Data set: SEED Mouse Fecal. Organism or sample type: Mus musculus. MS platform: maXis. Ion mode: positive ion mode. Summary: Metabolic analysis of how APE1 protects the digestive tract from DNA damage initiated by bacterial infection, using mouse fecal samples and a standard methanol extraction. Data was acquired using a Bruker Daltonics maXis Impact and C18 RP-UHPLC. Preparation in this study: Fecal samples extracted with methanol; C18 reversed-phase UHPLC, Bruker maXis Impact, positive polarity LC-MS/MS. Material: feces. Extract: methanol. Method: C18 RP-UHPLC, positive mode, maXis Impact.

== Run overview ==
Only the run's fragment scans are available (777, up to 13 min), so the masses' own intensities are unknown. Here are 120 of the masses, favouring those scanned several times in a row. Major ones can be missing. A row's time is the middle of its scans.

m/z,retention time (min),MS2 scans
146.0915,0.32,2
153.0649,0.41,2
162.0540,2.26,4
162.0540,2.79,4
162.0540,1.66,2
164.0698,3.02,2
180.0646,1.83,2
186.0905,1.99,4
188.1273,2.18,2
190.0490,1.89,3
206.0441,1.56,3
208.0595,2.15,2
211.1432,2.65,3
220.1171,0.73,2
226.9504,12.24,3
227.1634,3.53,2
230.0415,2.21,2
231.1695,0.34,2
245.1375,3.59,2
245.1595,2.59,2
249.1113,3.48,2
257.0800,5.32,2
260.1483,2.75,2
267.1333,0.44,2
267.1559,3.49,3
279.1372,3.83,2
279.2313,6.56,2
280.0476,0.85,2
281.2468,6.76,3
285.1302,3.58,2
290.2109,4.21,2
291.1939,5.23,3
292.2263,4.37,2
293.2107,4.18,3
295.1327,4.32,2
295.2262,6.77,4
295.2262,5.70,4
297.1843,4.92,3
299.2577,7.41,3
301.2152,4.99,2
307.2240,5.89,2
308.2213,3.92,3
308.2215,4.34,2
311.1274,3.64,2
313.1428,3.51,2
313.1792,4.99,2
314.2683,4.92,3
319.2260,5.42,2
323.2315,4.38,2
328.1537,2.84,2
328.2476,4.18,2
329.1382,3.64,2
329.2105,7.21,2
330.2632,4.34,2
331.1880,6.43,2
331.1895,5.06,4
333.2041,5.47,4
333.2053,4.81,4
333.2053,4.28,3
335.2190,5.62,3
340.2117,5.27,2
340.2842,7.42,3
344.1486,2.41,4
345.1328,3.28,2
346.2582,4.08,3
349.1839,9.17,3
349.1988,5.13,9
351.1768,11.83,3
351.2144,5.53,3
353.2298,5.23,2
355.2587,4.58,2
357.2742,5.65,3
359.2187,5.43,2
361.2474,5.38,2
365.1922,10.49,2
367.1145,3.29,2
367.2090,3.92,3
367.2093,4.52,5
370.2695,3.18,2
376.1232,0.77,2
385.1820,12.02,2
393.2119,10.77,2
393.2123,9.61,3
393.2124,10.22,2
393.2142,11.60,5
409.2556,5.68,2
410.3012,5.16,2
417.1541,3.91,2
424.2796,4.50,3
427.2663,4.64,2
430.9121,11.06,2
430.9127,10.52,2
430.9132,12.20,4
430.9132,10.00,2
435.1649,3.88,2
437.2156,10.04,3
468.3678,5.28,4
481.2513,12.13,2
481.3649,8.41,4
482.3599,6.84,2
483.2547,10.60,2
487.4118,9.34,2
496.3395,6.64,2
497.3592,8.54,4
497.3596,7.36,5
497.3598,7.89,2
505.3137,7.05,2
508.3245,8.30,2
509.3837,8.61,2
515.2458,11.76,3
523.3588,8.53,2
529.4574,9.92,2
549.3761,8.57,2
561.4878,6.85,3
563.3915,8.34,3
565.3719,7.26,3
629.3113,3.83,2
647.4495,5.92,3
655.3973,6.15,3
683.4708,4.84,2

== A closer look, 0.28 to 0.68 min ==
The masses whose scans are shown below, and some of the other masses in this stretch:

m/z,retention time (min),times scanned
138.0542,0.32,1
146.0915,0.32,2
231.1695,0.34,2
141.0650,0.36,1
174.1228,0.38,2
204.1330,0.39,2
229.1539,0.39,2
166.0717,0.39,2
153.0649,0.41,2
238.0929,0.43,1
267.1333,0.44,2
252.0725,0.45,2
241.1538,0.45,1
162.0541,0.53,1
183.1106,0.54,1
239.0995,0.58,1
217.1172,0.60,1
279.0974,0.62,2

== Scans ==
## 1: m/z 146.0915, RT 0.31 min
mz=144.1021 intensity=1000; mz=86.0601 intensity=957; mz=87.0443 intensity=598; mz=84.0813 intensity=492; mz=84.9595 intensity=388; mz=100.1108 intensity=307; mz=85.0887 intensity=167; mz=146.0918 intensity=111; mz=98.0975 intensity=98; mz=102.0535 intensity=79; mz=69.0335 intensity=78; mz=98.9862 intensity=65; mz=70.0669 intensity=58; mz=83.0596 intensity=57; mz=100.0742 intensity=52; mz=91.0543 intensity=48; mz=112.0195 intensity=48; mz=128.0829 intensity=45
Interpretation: The ion is C5H12N3O2+.

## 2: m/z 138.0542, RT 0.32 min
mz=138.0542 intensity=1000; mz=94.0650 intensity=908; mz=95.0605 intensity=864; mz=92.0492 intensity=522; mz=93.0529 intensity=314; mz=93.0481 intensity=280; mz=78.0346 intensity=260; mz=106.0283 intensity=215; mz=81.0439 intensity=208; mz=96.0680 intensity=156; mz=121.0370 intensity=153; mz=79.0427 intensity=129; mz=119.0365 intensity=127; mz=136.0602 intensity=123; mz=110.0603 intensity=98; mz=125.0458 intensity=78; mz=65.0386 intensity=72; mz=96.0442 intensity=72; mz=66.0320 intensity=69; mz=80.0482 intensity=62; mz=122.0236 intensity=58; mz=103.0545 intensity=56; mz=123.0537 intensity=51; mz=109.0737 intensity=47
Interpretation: The ion is C7H8NO2+. A better scan would help confirm this.

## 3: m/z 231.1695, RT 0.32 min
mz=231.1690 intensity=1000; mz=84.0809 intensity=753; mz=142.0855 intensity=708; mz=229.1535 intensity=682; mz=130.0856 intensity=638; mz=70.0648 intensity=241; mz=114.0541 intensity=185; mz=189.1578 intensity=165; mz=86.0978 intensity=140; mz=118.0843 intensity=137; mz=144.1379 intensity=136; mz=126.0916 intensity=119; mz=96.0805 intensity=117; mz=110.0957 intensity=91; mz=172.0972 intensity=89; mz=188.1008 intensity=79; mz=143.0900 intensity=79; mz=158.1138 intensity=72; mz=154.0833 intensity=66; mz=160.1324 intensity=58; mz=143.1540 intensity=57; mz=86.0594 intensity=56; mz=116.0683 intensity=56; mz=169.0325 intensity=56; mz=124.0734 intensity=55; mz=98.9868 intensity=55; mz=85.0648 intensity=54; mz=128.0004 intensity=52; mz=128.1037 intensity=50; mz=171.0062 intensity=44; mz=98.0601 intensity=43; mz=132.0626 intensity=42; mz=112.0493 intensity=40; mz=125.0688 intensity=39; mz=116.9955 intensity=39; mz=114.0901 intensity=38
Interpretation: Likely formula C11H22N2O3 ([M+H]+, ion C11H23N2O3+). Likely class: Carboxylic acids and derivatives.
Structure candidates for C11H22N2O3 [M+H]+, most likely first:
2-acetamido-6-(propylamino)hexanoic acid, CCCNCCCCC(NC(C)=O)C(=O)O, p=14%
2-acetamido-6-(propan-2-ylamino)hexanoic acid, CC(=O)NC(CCCCNC(C)C)C(=O)O, p=7%
none of these, p=79%
Fragment ions:
m/z 231.1690 precursor
m/z 189.1578 C9H21N2O2+ (C2H2O lost)
m/z 160.1324 C8H18NO2+ (C3H5NO lost)
m/z 144.1379 C8H18NO+ (C3H5NO2 lost)
m/z 143.1540 C8H19N2+ (C3H4O3 lost)
m/z 142.0855 C7H12NO2+ (C4H11NO lost)
m/z 130.0856 C6H12NO2+
m/z 126.0916 C7H12NO+
m/z 114.0901 C6H12NO+
m/z 114.0541 C5H8NO2+
m/z 110.0957 C7H12N+
m/z 98.0601 C5H8NO+
m/z 96.0805 C6H10N+
m/z 86.0594 C4H8NO+
m/z 85.0648 C5H9O+
m/z 84.0809 C5H10N+
m/z 70.0648 C4H8N+

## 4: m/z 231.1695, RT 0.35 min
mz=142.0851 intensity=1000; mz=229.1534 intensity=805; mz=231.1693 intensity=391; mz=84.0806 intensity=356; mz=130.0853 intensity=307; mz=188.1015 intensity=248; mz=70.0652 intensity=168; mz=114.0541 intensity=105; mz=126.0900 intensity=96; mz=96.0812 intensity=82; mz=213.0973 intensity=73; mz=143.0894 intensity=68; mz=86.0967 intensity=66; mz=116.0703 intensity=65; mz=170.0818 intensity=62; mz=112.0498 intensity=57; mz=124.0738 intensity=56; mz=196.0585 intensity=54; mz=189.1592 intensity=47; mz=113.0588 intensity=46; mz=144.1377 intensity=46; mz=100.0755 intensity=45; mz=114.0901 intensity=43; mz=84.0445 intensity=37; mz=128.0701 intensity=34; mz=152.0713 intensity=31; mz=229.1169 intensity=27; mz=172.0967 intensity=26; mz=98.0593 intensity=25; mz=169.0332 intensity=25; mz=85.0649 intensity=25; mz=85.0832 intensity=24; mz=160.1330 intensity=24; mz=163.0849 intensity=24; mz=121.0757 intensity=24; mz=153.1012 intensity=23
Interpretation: Likely formula C11H22N2O3 ([M+H]+, ion C11H23N2O3+). Likely class: Carboxylic acids and derivatives.
Structure candidates for C11H22N2O3 [M+H]+, most likely first:
2-acetamido-6-(propylamino)hexanoic acid, CCCNCCCCC(NC(C)=O)C(=O)O, p=14%
2-acetamido-6-(propan-2-ylamino)hexanoic acid, CC(=O)NC(CCCCNC(C)C)C(=O)O, p=7%
none of these, p=79%
Fragment ions:
m/z 231.1693 precursor
m/z 189.1592 C9H21N2O2+ (C2H2O lost)
m/z 144.1377 C8H18NO+ (C3H5NO2 lost)
m/z 142.0851 C7H12NO2+ (C4H11NO lost)
m/z 130.0853 C6H12NO2+
m/z 126.0900 C7H12NO+
m/z 116.0703 C5H10NO2+
m/z 114.0901 C6H12NO+
m/z 114.0541 C5H8NO2+
m/z 113.0588 C6H9O2+
m/z 100.0755 C5H10NO+
m/z 96.0812 C6H10N+
m/z 86.0967 C5H12N+
m/z 84.0806 C5H10N+
m/z 70.0652 C4H8N+

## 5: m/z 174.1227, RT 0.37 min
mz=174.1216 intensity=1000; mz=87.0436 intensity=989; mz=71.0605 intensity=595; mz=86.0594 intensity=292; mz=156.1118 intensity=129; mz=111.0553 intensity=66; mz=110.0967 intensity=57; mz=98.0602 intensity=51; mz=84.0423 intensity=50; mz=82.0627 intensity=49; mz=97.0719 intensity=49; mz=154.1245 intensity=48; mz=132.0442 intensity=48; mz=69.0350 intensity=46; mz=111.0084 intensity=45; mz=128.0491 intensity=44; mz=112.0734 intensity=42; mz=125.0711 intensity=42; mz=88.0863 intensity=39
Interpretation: Likely formula C7H15N3O2 ([M+H]+, ion C7H16N3O2+).
Structure candidates for C7H15N3O2 [M+H]+, most likely first:
4-[[amino(dimethylamino)methylidene]amino]butanoic acid, CN(C)C(N)=NCCCC(=O)O, p=13%
none of these, p=87%
Fragment ions:
m/z 174.1216 precursor
m/z 156.1118 C7H14N3O+ (H2O lost)
m/z 125.0711 C6H9N2O+
m/z 111.0553 C5H7N2O+
m/z 98.0602 C5H8NO+ (C2H8N2O lost)
m/z 87.0436 C4H7O2+ (C3H9N3 lost)
m/z 86.0594 C4H8NO+ (C3H8N2O lost)
m/z 71.0605 C3H7N2+

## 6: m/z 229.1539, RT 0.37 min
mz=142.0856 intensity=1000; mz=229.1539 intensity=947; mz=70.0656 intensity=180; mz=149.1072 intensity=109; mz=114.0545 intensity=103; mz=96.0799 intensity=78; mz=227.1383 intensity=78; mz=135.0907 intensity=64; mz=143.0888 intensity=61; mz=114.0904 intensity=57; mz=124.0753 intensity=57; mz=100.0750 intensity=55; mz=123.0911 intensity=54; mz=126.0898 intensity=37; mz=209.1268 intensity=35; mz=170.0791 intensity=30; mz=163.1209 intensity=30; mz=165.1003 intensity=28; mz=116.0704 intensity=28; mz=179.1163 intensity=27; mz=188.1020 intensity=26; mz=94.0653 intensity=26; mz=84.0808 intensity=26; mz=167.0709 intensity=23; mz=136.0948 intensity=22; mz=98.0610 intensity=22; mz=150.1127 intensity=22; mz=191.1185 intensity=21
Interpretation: [M]+ of C11H21N2O3; best candidate, uncertain: Tmap, CC(C(=O)N1CCCC1C(=O)[O-])[N+](C)(C)C.
Structure candidates for C11H20N2O3 [M]+, most likely first:
Tmap, CC(C(=O)N1CCCC1C(=O)[O-])[N+](C)(C)C, p=58%
none of these, p=42%
Fragment ions:
m/z 229.1539 precursor
m/z 149.1072 C9H13N2+
m/z 142.0856 C7H12NO2+ (C4H9NO lost)
m/z 135.0907 C8H11N2+
m/z 124.0753 C7H10NO+
m/z 123.0911 C7H11N2+
m/z 114.0904 C6H12NO+
m/z 114.0545 C5H8NO2+
m/z 100.0750 C5H10NO+
m/z 96.0799 C6H10N+
m/z 70.0656 C4H8N+

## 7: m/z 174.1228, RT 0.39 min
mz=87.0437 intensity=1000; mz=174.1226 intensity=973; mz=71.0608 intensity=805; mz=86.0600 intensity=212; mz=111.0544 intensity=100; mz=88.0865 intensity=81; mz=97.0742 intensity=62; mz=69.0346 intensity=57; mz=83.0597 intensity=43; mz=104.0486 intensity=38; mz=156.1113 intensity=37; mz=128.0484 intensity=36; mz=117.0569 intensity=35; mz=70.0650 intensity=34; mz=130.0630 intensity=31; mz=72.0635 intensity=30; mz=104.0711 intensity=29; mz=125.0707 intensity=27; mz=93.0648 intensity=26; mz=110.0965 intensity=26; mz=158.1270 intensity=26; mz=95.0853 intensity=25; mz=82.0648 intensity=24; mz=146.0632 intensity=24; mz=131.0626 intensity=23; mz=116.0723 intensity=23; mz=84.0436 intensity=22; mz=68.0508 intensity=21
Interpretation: Likely formula C7H15N3O2 ([M+H]+, ion C7H16N3O2+).
Structure candidates for C7H15N3O2 [M+H]+, most likely first:
4-[[amino(dimethylamino)methylidene]amino]butanoic acid, CN(C)C(N)=NCCCC(=O)O, p=13%
none of these, p=87%
Fragment ions:
m/z 174.1226 precursor
m/z 111.0544 C5H7N2O+
m/z 88.0865 C3H10N3+ (C4H6O2 lost)
m/z 87.0437 C4H7O2+ (C3H9N3 lost)
m/z 86.0600 C4H8NO+ (C3H8N2O lost)
m/z 83.0597 C4H7N2+ (C3H9NO2 lost)
m/z 71.0608 C3H7N2+

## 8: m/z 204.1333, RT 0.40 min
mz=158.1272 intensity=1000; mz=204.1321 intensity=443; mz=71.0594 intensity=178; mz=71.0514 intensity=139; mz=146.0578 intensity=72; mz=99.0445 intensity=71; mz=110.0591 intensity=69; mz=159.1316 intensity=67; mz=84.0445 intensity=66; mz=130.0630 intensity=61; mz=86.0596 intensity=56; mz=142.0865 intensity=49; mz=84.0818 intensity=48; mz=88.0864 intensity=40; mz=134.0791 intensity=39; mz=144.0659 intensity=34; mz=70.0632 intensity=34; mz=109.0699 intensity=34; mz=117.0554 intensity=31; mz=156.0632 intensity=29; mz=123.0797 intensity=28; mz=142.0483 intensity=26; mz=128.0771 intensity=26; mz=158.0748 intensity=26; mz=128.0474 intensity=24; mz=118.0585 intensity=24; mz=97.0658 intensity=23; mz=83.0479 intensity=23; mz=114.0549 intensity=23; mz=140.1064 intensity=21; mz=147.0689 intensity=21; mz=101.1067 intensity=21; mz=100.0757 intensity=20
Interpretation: Best ion formula, uncertain: C8H18N3O3+. A better scan would help confirm this.
Fragment ions:
m/z 204.1321 precursor
m/z 158.1272 C7H16N3O+ (CH2O2 lost)
m/z 110.0591 C6H8NO+
m/z 99.0445 C5H7O2+
m/z 86.0596 C4H8NO+
m/z 84.0445 C4H6NO+
m/z 71.0594 C3H7N2+

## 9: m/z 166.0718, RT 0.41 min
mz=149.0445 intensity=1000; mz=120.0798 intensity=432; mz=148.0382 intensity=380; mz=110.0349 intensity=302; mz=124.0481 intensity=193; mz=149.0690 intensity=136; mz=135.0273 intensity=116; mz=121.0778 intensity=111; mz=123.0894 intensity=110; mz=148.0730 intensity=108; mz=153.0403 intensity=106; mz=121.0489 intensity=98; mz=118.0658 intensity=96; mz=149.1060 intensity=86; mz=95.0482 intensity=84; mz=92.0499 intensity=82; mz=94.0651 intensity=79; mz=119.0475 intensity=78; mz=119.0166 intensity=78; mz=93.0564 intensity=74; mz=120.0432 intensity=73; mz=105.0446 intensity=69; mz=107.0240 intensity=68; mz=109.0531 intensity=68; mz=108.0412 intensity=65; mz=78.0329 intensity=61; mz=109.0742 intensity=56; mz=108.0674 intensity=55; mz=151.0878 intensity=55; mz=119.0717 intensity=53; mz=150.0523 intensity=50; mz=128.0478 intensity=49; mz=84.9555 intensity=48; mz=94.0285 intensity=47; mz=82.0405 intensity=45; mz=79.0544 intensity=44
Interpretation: Likely formula C6H7N5O ([M+H]+, ion C6H8N5O+).

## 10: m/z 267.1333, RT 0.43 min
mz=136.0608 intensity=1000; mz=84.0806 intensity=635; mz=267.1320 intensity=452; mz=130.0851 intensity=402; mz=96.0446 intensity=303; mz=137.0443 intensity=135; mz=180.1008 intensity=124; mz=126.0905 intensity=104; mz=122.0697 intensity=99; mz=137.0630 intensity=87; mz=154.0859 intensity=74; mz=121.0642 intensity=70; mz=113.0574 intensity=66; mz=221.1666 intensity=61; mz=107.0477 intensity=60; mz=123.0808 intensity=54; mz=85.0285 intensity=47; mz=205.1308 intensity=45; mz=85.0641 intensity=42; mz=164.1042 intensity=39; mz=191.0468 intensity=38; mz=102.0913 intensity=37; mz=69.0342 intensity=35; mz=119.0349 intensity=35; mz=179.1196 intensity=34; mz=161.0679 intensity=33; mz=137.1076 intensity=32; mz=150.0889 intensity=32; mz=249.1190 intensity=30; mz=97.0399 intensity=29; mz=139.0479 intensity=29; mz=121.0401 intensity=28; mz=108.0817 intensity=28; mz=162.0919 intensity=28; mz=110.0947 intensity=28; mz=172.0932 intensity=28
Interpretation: The ion is C13H19N2O4+. Likely class: Carboxylic acids and derivatives. A better scan would help confirm this.
Structure candidates for C13H18N2O4 [M+H]+, most likely first:
CC(=O)NC(CCCCn1ccc(=O)cc1)C(=O)O (in silico), p=10%
CC(=O)NC(CCCC[n+]1cccc(O)c1)C(=O)[O-] (in silico), p=3%
none of these, p=87%
Fragment ions:
m/z 267.1320 precursor
m/z 180.1008 C10H14NO2+ (C3H5NO2 lost)
m/z 154.0859 C8H12NO2+
m/z 130.0851 C6H12NO2+
m/z 126.0905 C7H12NO+
m/z 121.0642 C8H9O+
m/z 107.0477 C7H7O+
m/z 96.0446 C5H6NO+
m/z 85.0641 C5H9O+
m/z 85.0285 C4H5O2+
m/z 84.0806 C5H10N+

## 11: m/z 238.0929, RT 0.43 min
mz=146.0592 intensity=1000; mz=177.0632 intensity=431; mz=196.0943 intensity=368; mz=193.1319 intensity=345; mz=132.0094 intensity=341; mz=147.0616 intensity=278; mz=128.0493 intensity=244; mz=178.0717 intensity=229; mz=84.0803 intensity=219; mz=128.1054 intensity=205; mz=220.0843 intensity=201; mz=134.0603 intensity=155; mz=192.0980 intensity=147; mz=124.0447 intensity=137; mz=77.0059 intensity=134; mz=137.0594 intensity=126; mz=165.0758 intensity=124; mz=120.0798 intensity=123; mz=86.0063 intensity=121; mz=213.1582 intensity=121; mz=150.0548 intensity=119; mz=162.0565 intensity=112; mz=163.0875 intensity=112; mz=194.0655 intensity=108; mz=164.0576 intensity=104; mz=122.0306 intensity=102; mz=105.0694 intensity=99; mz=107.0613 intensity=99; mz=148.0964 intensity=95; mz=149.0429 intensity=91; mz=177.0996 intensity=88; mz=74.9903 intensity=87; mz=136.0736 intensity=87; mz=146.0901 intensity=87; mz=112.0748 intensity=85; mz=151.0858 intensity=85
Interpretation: Best ion formula, uncertain: C9H12N5O3+. The call may need more than this one scan.

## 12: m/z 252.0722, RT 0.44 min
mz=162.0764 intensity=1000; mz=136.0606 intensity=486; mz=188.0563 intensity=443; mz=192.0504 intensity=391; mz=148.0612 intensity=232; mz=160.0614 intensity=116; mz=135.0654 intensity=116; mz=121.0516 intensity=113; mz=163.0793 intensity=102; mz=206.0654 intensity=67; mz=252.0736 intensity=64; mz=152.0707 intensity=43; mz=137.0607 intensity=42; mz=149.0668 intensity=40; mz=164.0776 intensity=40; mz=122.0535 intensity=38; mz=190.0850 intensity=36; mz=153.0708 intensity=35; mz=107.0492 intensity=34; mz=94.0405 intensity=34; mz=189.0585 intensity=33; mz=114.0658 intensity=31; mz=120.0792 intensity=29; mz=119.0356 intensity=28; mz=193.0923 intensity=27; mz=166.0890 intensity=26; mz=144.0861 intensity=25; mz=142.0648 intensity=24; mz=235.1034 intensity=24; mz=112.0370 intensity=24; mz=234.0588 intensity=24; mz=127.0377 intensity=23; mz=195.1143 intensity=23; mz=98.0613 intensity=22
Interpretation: [M+H]+ of C9H9N5O4; best candidate, uncertain: 2-(9H-purin-6-ylamino)butanedioic acid, O=C(O)CC(Nc1ncnc2[nH]cnc12)C(=O)O. Likely class: Carboxylic acids and derivatives.
Structure candidates for C9H9N5O4 [M+H]+, most likely first:
2-(9H-purin-6-ylamino)butanedioic acid, O=C(O)CC(Nc1ncnc2[nH]cnc12)C(=O)O, p=69%
none of these, p=31%
Fragment ions:
m/z 252.0736 precursor
m/z 206.0654 C8H8N5O2+ (CH2O2 lost)
m/z 192.0504 C7H6N5O2+ (C2H4O2 lost)
m/z 188.0563 C8H6N5O+ (CH2O2 + H2O lost)
m/z 162.0764 C7H8N5+ (C2H2O4 lost)
m/z 160.0614 C7H6N5+ (C2H4O4 lost)
m/z 148.0612 C6H6N5+
m/z 135.0654 C6H7N4+
m/z 121.0516 C7H7NO+•

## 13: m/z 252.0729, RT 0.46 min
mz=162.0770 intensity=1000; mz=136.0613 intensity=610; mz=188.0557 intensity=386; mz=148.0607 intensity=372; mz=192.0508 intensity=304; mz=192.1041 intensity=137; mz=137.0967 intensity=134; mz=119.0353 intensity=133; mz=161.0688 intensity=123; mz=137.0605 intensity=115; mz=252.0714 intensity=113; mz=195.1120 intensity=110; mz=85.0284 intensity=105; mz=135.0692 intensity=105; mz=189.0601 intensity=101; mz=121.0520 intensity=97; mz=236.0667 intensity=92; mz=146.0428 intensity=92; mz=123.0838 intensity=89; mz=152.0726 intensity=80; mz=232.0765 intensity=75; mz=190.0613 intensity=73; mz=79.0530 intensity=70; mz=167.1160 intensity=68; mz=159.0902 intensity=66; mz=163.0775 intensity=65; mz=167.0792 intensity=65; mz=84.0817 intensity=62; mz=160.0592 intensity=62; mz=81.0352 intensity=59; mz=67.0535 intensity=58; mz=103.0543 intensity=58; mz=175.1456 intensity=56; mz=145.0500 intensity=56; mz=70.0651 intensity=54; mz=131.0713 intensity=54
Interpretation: Likely formula C9H9N5O4 ([M+H]+, ion C9H10N5O4+). Likely class: Carboxylic acids and derivatives.
Structure candidates for C9H9N5O4 [M+H]+, most likely first:
2-(9H-purin-6-ylamino)butanedioic acid, O=C(O)CC(Nc1ncnc2[nH]cnc12)C(=O)O, p=53%
O=C(O)CC(N=c1ncnc2[nH][nH]cc1-2)C(=O)O (in silico), p=4%
none of these, p=43%
Fragment ions:
m/z 252.0714 precursor
m/z 192.0508 C7H6N5O2+ (C2H4O2 lost)
m/z 188.0557 C8H6N5O+ (CH2O2 + H2O lost)
m/z 162.0770 C7H8N5+ (C2H2O4 lost)
m/z 161.0688 C7H7N5+•
m/z 148.0607 C6H6N5+
m/z 145.0500 C7H5N4+
m/z 136.0613 C5H6N5+
m/z 119.0353 C5H3N4+
m/z 85.0284 C4H5O2+
m/z 79.0530 C6H7+
m/z 67.0535 C5H7+

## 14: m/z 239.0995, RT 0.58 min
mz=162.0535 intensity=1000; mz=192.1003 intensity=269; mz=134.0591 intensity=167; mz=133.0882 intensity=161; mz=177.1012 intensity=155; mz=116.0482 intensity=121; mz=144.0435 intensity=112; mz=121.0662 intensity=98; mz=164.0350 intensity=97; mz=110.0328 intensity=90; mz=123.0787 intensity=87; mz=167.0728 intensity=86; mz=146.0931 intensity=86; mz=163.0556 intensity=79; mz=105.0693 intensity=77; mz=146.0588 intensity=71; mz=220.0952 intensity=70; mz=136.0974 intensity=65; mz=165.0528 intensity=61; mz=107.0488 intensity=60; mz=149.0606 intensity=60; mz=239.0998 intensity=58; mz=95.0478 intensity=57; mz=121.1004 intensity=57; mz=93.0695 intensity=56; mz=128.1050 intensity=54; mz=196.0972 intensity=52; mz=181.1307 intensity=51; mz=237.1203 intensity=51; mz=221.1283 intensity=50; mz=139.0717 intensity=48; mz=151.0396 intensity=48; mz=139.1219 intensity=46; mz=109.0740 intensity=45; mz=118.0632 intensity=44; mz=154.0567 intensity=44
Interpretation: Likely formula C9H16N2O4 ([M+Na]+, ion C9H16N2NaO4+). This ion alone may not settle the call.
Fragment ions:
m/z 239.0998 precursor
m/z 165.0528 C9H9O3+
m/z 162.0535 C9H8NO2+
m/z 146.0931 C8H13NNa+ (CH3NO4 lost)
m/z 146.0588 C9H8NO+
m/z 144.0435 C9H6NO+
m/z 139.0717 C6H12NaO2+
m/z 134.0591 C8H8NO+
m/z 121.1004 C9H13+
m/z 116.0482 C8H6N+
m/z 109.0740 C4H10N2Na+
m/z 107.0488 C7H7O+
m/z 105.0693 C8H9+
m/z 95.0478 C6H7O+
m/z 93.0695 C7H9+

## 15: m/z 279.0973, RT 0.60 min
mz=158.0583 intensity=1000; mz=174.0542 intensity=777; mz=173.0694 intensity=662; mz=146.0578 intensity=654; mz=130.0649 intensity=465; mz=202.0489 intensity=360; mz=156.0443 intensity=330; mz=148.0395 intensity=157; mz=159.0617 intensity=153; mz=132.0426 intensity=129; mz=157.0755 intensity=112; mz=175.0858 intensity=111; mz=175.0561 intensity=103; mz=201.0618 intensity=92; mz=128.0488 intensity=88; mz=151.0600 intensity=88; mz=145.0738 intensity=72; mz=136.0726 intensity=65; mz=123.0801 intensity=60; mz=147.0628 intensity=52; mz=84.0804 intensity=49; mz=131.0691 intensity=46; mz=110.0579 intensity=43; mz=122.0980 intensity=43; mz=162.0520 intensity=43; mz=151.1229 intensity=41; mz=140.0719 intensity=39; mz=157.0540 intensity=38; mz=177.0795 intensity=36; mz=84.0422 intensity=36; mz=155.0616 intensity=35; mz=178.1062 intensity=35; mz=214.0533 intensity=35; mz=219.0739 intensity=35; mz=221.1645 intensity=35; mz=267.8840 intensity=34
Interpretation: Likely formula C13H14N2O5 ([M+H]+, ion C13H15N2O5+).
Structure candidates for C13H14N2O5 [M+H]+, most likely first:
CC(=O)NC(CC1(O)C(=O)Nc2ccccc21)C(=O)O (in silico), p=15%
CC(=O)N1C(C(=O)O)CC2(O)c3ccccc3NC12O, p=5%
CC(=O)N1C(C(=O)O)CC2(O)c3cc(O)ccc3NC12, p=4%
none of these, p=76%
Fragment ions:
m/z 202.0489 C11H8NO3+ (C2H7NO2 lost)
m/z 175.0858 C10H11N2O+
m/z 174.0542 C10H8NO2+
m/z 173.0694 C10H9N2O+
m/z 158.0583 C10H8NO+
m/z 157.0755 C10H9N2+
m/z 156.0443 C10H6NO+
m/z 151.0600 C5H11O5+
m/z 130.0649 C9H8N+
m/z 128.0488 C9H6N+
m/z 123.0801 C8H11O+
m/z 84.0804 C5H10N+

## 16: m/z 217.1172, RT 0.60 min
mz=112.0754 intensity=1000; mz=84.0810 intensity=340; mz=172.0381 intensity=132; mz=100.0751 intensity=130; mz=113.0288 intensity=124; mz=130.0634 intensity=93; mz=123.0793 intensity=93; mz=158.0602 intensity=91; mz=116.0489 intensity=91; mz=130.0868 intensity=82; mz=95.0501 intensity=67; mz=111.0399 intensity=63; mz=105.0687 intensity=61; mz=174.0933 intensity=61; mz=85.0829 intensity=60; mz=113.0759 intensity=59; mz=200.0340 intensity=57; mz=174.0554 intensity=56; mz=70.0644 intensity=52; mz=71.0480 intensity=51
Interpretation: Appears at about the same time as scan 14, and together they fit one molecule, C9H16N2O4, as [M+Na]+ there and [M+H]+ here. So this ion is probably C9H17N2O4+.
Structure candidates for C9H16N2O4 [M+H]+, most likely first:
2,5-Bis(acetylamino)pentanoic acid, CC(=O)NCCCC(NC(C)=O)C(=O)O, p=13%
none of these, p=87%
Fragment ions:
m/z 123.0793 C8H11O+ (CH6N2O3 lost)
m/z 116.0489 C8H6N+
m/z 112.0754 C6H10NO+
m/z 105.0687 C8H9+
m/z 100.0751 C5H10NO+
m/z 84.0810 C5H10N+
m/z 71.0480 C4H7O+
m/z 70.0644 C4H8N+

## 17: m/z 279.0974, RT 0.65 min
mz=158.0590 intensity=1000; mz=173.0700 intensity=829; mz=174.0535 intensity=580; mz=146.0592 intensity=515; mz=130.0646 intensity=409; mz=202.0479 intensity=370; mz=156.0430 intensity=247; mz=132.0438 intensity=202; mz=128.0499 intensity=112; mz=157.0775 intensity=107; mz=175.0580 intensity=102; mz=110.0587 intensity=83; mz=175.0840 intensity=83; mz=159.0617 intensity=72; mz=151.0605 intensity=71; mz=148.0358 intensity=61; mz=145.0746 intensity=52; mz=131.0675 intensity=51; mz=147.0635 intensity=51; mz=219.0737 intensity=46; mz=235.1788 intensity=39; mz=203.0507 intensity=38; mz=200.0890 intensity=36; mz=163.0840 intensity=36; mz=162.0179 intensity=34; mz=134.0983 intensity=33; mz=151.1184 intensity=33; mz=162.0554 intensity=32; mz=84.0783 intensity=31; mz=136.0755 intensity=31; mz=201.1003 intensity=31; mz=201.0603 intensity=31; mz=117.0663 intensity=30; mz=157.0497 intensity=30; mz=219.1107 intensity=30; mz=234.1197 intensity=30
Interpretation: Likely formula C13H14N2O5 ([M+H]+, ion C13H15N2O5+).
Structure candidates for C13H14N2O5 [M+H]+, most likely first:
CC(=O)NC(CC1(O)C(=O)Nc2ccccc21)C(=O)O (in silico), p=15%
CC(=O)N1C(C(=O)O)CC2(O)c3ccccc3NC12O, p=5%
CC(=O)N1C(C(=O)O)CC2(O)c3cc(O)ccc3NC12, p=4%
none of these, p=76%
Fragment ions:
m/z 202.0479 C11H8NO3+ (C2H7NO2 lost)
m/z 174.0535 C10H8NO2+
m/z 173.0700 C10H9N2O+
m/z 158.0590 C10H8NO+
m/z 156.0430 C10H6NO+
m/z 146.0592 C9H8NO+
m/z 145.0746 C9H9N2+
m/z 132.0438 C8H6NO+
m/z 130.0646 C9H8N+
m/z 110.0587 C6H8NO+

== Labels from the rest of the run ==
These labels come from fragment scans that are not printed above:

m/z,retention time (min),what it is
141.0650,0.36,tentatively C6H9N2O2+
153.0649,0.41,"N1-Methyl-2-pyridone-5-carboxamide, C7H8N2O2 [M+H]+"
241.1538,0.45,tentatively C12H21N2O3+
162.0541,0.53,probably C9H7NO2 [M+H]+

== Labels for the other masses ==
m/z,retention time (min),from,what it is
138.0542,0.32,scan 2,probably C7H8NO2+
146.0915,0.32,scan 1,probably C5H12N3O2+
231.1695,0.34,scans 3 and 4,probably C11H22N2O3 [M+H]+
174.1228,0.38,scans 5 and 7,probably C7H15N3O2 [M+H]+
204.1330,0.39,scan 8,tentatively C8H18N3O3+
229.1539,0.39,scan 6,"tentatively Tmap, C11H21N2O3 [M]+"
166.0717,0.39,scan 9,probably C6H7N5O [M+H]+
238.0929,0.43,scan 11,tentatively C9H12N5O3+
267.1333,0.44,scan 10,probably C13H19N2O4+
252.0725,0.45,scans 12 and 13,"tentatively 2-(9H-purin-6-ylamino)butanedioic acid, C9H9N5O4 [M+H]+"
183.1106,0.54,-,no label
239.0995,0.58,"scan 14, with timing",probably [M+Na]+ of the molecule that gives 217.1172 (C9H16N2O4)
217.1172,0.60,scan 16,probably C9H16N2O4 [M+H]+
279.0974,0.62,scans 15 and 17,probably C13H14N2O5 [M+H]+

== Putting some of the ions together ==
- At 0.60 min, 2 masses probably come from one molecule, C9H16N2O4: 217.1172 [M+H]+ and 239.0995 [M+Na]+.